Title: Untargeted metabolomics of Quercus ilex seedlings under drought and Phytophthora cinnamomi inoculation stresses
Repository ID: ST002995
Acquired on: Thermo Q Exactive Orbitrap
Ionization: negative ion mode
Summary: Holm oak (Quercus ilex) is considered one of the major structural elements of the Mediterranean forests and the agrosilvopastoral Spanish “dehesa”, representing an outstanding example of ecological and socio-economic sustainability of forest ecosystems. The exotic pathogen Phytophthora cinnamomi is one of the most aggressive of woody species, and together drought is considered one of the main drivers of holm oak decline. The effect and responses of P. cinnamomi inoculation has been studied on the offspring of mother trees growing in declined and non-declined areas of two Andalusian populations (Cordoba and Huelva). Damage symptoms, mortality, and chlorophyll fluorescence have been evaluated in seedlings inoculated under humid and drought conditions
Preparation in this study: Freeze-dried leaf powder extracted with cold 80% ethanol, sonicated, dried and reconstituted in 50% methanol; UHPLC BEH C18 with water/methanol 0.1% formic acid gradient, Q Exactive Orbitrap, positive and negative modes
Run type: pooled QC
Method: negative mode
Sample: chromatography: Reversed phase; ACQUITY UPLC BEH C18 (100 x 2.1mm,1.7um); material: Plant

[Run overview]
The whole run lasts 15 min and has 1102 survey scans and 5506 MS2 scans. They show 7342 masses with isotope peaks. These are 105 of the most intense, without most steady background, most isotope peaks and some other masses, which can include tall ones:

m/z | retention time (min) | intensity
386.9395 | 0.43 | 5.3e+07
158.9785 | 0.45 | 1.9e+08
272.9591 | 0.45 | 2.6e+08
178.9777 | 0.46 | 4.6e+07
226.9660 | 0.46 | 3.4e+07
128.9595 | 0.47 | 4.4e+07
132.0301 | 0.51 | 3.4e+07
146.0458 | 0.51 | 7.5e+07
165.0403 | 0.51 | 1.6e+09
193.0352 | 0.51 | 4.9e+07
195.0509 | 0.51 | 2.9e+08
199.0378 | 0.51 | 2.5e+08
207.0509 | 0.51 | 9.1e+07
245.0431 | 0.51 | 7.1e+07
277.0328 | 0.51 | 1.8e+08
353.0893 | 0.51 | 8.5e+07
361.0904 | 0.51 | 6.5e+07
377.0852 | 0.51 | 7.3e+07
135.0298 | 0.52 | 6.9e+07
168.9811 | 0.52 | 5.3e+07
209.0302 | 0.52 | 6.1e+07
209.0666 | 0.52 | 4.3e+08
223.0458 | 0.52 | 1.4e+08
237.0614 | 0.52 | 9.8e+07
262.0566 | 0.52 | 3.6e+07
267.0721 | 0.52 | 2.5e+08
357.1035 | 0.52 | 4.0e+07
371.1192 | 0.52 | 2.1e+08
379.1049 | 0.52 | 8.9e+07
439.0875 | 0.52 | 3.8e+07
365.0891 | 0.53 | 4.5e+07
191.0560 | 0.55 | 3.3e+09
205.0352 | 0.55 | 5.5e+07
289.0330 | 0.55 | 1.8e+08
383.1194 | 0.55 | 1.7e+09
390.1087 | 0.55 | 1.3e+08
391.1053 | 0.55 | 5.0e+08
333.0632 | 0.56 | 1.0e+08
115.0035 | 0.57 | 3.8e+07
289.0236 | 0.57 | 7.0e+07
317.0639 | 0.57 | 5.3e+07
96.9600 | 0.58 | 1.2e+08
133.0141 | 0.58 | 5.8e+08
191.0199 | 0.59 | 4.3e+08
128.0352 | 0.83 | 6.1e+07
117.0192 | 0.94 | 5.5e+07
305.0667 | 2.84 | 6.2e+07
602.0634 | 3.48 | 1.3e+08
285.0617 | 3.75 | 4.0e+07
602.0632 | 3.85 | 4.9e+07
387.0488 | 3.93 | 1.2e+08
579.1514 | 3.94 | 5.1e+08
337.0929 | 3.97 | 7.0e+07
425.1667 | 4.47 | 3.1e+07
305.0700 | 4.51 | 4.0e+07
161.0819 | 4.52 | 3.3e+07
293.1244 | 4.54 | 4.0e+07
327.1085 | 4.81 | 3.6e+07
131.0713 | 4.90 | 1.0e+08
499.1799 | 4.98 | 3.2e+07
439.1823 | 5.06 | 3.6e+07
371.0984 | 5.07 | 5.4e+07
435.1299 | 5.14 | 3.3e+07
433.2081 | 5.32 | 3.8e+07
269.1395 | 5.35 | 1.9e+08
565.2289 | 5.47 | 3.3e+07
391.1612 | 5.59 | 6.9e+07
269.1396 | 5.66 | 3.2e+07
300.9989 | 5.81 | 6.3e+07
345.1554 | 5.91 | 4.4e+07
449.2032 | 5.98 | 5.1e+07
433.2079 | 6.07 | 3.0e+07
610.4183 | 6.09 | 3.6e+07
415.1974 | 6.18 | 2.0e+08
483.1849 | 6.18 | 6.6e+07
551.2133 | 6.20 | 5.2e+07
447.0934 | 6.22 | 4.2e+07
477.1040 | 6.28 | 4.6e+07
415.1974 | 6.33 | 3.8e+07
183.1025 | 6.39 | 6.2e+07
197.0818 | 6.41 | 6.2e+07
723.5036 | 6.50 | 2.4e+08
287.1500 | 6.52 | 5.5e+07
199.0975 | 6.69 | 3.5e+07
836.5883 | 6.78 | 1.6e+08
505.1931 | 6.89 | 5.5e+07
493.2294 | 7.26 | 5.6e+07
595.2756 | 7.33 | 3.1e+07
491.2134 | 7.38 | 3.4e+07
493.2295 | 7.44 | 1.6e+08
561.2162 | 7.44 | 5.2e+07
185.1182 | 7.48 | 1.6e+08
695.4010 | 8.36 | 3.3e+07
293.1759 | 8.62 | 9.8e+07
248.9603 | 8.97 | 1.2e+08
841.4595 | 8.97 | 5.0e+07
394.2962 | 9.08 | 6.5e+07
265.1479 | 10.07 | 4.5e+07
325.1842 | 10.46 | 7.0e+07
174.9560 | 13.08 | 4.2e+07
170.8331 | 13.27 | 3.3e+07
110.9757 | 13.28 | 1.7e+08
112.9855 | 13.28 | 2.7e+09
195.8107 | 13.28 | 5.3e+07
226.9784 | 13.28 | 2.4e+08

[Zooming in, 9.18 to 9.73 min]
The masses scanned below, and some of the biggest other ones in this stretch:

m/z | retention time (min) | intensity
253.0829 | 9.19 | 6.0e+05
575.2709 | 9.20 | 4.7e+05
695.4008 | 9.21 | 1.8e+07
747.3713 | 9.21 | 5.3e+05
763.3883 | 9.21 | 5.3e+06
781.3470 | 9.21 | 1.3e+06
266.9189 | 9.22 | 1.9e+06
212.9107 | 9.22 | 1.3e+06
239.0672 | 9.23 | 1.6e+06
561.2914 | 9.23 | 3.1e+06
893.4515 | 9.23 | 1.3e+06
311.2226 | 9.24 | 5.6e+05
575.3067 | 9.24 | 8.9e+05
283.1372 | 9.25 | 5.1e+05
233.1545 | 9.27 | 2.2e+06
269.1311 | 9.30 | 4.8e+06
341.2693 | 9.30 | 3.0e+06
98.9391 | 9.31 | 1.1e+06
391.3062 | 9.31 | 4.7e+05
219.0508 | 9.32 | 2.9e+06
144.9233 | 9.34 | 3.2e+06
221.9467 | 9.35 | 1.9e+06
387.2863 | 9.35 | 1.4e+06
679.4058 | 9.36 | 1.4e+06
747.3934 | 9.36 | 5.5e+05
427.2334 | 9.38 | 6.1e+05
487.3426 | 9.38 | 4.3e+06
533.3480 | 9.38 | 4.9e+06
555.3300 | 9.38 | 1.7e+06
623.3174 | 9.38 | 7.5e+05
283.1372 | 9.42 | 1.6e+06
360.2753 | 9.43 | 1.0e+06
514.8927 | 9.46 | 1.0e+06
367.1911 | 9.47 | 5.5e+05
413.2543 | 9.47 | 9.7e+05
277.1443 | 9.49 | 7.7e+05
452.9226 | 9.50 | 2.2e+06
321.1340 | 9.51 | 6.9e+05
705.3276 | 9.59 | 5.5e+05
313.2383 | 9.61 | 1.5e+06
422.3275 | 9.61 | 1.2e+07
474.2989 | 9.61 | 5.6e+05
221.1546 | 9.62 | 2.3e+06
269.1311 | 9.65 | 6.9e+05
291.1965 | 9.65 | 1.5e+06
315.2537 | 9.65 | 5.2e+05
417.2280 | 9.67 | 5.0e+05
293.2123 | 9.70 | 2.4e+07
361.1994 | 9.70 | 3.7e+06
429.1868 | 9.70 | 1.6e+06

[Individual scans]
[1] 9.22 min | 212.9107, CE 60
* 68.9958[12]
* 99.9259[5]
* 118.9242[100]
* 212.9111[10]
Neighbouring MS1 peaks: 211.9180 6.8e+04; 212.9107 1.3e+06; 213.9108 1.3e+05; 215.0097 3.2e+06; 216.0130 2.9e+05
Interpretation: Reads as inorganic or metal-containing ion. Confidence 0.80.

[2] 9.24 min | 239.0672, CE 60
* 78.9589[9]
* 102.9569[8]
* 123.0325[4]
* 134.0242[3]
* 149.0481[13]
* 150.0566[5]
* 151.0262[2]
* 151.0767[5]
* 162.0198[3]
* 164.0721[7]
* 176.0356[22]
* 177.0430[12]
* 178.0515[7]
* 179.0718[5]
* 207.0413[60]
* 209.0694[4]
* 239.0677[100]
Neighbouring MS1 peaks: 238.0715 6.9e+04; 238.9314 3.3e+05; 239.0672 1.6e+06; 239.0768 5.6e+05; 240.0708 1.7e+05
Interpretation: Fragment formulas: 207.0413 C9H7N2O4-, 176.0356 C9H6NO3-, 164.0721 C9H10NO2-. Likely formula C10H12N2O5 ([M-H]-, ion C10H11N2O5-). Confidence 1.00. Class: Phenols.
Possible structures for C10H12N2O5 [M-H]- (probability):
  Dinoterb, CC(C)(C)c1cc([N+](=O)[O-])cc([N+](=O)[O-])c1O 0.22
  4-tert-butyl-2,6-dinitrophenol, CC(C)(C)c1cc([N+](=O)[O-])c(O)c([N+](=O)[O-])c1 0.04
  other 0.74

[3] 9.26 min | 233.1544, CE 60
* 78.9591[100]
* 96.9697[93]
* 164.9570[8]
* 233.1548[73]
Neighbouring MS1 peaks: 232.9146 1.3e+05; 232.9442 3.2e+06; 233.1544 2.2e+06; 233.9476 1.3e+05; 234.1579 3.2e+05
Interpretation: Best ion formula, uncertain: C15H21O2-. Much of the strong signal is not assigned to this ion. The spectrum may be mixed.

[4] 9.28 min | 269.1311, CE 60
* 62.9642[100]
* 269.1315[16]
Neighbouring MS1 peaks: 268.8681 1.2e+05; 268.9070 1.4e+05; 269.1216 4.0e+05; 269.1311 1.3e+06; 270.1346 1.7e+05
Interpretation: Likely formula C14H23O3P ([M-H]-, ion C14H22O3P-). Confidence 0.82.
Possible structures for C14H23O3P [M-H]- (probability):
  [4-(2,4,4-trimethylpentan-2-yl)phenyl] dihydrogen phosphite, CC(C)(C)CC(C)(C)c1ccc(OP(O)O)cc1 0.48
  [4-(2-methylheptan-2-yl)phenyl] dihydrogen phosphite, CCCCCC(C)(C)c1ccc(OP(O)O)cc1 0.06
  other 0.46

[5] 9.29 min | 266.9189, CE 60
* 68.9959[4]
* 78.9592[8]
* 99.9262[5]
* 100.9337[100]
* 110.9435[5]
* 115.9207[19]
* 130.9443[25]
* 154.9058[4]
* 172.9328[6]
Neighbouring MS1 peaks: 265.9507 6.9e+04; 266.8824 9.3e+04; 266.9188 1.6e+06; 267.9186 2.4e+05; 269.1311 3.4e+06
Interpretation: Reads as inorganic or metal-containing ion. Confidence 0.80.

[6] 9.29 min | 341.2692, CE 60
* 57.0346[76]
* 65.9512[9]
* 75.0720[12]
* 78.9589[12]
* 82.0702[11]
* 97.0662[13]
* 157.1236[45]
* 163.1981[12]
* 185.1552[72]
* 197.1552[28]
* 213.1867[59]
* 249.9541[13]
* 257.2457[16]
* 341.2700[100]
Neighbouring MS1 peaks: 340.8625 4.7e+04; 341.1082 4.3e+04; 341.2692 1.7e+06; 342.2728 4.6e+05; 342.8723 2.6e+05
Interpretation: Peaks explained: 185.1552 C11H21O2-, 57.0346 C3H5O-. Composition C20H37O4-; not identified further. Confidence 0.90.

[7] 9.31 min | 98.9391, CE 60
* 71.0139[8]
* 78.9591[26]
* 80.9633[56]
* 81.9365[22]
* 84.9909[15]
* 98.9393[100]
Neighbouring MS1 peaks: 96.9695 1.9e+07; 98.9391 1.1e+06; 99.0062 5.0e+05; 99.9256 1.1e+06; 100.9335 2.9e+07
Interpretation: Reads as inorganic or metal-containing ion. Confidence 0.80.

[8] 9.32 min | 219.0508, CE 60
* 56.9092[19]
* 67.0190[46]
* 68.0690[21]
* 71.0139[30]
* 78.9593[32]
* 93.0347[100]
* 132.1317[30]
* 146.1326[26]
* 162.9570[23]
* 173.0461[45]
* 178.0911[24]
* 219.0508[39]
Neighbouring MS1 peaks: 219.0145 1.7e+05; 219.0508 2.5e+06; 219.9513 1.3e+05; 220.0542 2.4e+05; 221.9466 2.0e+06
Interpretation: Neutral losses: CH2O2 to 173.0461. Composition C8H11O7-; not identified further. Confidence 0.97. Class: Organooxygen compounds. This scan alone may not settle the call.

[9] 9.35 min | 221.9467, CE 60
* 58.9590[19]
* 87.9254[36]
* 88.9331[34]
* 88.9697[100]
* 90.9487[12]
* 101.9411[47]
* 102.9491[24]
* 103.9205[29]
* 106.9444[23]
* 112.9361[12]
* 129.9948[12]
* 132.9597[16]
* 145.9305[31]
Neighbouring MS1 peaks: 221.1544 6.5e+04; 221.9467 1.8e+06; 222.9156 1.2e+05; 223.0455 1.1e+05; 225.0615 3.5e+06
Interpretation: Reads as inorganic or metal-containing ion. Confidence 0.80.

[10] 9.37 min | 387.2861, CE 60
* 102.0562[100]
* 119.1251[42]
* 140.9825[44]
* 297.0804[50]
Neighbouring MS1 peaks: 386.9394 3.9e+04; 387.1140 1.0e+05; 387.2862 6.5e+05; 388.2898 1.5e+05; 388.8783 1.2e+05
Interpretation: Best ion formula, uncertain: C20H39N2O5-. Confidence 0.52.
Possible structures for C19H38N2O3 [M+HCOO]- (probability):
  Lauramidopropyl betaine, CCCCCCCCCCCC(=O)NCCC[N+](C)(C)CC(=O)[O-] 0.27
  other 0.73

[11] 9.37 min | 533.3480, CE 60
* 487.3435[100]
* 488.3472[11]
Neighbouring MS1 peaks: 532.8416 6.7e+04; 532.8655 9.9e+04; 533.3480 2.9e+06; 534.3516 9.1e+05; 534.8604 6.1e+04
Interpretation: Composition C31H49O7-; not identified further. Confidence 0.99.

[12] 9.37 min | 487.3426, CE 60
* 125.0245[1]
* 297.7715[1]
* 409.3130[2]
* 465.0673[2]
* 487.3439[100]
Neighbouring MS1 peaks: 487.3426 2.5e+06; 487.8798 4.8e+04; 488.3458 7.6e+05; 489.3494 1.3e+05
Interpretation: Appears at about the same time as scan 11, and the two masses fit one molecule, C30H48O5, as [M+HCOO]- there and [M-H]- here. The ion is then C30H47O5-.

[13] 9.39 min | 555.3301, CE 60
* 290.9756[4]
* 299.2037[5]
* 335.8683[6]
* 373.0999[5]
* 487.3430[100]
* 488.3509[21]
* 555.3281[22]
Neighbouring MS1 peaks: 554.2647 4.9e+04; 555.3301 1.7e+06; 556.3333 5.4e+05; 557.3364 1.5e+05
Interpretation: Comes out with scan 11, and the two masses fit one molecule, C30H48O5, as [M+HCOO]- there and [M-H+HCOONa]- here. That would make the ion C31H48NaO7-.

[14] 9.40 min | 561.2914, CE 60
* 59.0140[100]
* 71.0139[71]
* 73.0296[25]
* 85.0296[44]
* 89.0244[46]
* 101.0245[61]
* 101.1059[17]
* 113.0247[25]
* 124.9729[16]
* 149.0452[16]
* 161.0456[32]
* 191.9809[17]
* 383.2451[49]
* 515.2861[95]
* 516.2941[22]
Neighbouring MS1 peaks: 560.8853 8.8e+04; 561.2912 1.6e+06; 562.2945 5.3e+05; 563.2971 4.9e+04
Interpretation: Peaks explained: 515.2861 C26H43O10-, 101.0245 C4H5O3-, 71.0139 C3H3O2-, 59.0140 C2H3O2-. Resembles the [M+HCOO]- spectrum of Linalyl beta-vicianoside (C=CC(C)(CCC=C(C)C)OC1OC(COC2OCC(O)C(O)C2O)C(O)C(O)C1O, m/z 493.2291); the precursor differs by +C5H8. Ion C27H45O12-, neutral C26H44O10. Treat the relationship as a lead only.

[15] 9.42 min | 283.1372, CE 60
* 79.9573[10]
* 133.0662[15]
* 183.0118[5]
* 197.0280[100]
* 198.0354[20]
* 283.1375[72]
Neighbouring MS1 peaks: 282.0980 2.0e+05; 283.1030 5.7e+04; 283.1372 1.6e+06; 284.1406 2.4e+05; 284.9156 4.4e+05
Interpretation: Assigned product ions: 197.0280 C9H9O3S-, 183.0118 C8H7O3S-, 133.0662 C9H9O-. Likely formula C15H24O3S ([M-H]-, ion C15H23O3S-). Confidence 1.00.
Possible structures for C15H24O3S [M-H]- (probability):
  CCCCCCC(C)(C)c1ccc(S(=O)(=O)O)cc1 (in silico) 0.17
  other 0.83

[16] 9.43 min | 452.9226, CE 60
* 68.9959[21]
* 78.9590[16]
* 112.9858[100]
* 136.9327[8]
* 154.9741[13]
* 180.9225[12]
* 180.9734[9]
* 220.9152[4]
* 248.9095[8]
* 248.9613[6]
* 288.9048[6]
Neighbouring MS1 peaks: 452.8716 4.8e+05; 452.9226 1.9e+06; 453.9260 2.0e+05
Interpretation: Reads as inorganic or metal-containing ion. Confidence 0.80.

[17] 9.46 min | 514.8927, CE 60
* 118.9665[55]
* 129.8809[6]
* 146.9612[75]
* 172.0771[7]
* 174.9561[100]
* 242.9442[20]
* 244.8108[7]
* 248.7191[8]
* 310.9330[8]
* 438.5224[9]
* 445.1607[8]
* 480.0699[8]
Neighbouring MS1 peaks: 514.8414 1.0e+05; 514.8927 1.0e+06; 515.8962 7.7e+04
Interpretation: Reads as inorganic or metal-containing ion. Confidence 0.80.

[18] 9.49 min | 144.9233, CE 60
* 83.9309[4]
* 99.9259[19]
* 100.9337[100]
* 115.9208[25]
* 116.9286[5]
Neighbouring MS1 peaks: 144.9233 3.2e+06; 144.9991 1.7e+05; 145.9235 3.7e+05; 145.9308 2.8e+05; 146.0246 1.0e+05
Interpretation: Reads as inorganic or metal-containing ion. Confidence 0.80.

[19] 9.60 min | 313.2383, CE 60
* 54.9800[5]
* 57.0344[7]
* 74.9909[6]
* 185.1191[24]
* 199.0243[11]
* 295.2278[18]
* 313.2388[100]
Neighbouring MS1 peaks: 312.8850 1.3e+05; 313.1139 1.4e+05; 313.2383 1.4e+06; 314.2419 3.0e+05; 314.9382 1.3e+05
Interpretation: Fragment formulas: 295.2278 C18H31O3-, 185.1191 C10H17O3-. Likely formula C18H34O4 ([M-H]-, ion C18H33O4-). Confidence 0.95.
Possible structures for C18H34O4 [M-H]- (probability):
  CCCCCCC1OC1C(O)CCCCCCCCC(=O)O (in silico) 0.09
  other 0.91

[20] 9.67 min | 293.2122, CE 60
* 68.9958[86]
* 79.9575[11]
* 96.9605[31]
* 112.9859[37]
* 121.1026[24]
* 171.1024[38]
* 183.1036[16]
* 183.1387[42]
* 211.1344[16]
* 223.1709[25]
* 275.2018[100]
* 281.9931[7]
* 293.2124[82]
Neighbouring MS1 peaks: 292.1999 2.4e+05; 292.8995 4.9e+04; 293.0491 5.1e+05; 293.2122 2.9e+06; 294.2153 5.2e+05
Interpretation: Fragments: 275.2018 C18H27O2-, 223.1709 C14H23O2-, 211.1344 C12H19O3-, 183.1387 C11H19O2-, 171.1024 C9H15O3-, 121.1026 C9H13-. Likely formula C18H30O3 ([M-H]-, ion C18H29O3-). Confidence 0.98.

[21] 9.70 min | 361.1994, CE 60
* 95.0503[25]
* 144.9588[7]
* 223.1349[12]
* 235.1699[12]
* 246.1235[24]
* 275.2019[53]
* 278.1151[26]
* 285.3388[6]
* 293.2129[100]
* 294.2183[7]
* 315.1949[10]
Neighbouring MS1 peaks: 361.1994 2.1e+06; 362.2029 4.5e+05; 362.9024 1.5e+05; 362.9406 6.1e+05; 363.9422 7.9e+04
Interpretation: Comes out with scan 20, and together they fit one molecule, C18H30O3, as [M-H]- there and [M-H+HCOONa]- here. That would make the ion C19H30NaO5-.

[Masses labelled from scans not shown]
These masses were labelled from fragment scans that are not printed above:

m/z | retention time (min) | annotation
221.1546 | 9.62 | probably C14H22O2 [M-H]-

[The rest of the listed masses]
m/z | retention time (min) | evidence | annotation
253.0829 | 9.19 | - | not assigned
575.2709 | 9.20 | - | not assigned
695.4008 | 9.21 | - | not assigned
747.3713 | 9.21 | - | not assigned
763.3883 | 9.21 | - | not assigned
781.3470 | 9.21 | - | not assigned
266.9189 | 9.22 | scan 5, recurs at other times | probably an inorganic or metal-containing ion (perhaps background, or a peak's tail)
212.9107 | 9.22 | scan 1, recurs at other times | probably an inorganic or metal-containing ion (perhaps background, or a peak's tail)
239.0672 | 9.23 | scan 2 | probably C10H12N2O5 [M-H]-
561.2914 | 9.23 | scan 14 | probably C26H44O10 [M+HCOO]-
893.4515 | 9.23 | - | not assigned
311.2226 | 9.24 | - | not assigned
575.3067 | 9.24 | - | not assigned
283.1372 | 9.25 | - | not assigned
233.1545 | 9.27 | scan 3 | tentatively C15H21O2- (the spectrum may be mixed)
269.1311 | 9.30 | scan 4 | probably C14H23O3P [M-H]-
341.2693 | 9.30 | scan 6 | C20H37O4-
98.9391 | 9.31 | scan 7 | probably an inorganic or metal-containing ion
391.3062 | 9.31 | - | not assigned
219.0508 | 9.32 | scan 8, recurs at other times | probably C8H11O7- (perhaps background, or a peak's tail)
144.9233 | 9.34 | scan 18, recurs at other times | probably an inorganic or metal-containing ion (perhaps background, or a peak's tail)
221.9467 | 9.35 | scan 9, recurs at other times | probably an inorganic or metal-containing ion (perhaps background, or a peak's tail)
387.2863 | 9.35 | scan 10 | tentatively C20H39N2O5-
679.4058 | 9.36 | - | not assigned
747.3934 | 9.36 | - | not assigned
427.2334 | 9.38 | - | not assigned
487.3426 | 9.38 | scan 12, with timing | probably [M-H]- of the molecule that gives 533.3480 (C30H48O5)
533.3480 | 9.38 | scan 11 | C31H49O7-, which with 487.3426 and 555.3300 fits [M+HCOO]- of C30H48O5
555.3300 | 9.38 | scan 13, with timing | probably [M-H+HCOONa]- of the molecule that gives 533.3480 (C30H48O5)
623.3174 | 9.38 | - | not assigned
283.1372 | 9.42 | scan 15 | probably C15H24O3S [M-H]-
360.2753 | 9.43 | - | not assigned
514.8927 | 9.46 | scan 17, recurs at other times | probably an inorganic or metal-containing ion (perhaps background, or a peak's tail)
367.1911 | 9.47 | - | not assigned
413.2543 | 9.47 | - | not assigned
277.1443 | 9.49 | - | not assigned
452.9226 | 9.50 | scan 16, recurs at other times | probably an inorganic or metal-containing ion (perhaps background, or a peak's tail)
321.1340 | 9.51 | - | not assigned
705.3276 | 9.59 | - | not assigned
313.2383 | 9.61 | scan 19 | probably C18H34O4 [M-H]-
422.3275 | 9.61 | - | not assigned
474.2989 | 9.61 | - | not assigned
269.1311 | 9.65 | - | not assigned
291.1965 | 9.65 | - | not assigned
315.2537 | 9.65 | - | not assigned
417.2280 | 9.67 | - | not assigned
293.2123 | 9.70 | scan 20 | probably C18H30O3 [M-H]-
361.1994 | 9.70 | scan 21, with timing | probably [M-H+HCOONa]- of the molecule that gives 293.2123 (C18H30O3)
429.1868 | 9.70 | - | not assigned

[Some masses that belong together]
- At 9.38 min, 3 masses probably come from one molecule, C30H48O5: 533.3480 [M+HCOO]-, 487.3426 [M-H]- and 555.3300 [M-H+HCOONa]-.
- At 9.70 min, 2 masses probably come from one molecule, C18H30O3: 293.2123 [M-H]- and 361.1994 [M-H+HCOONa]-.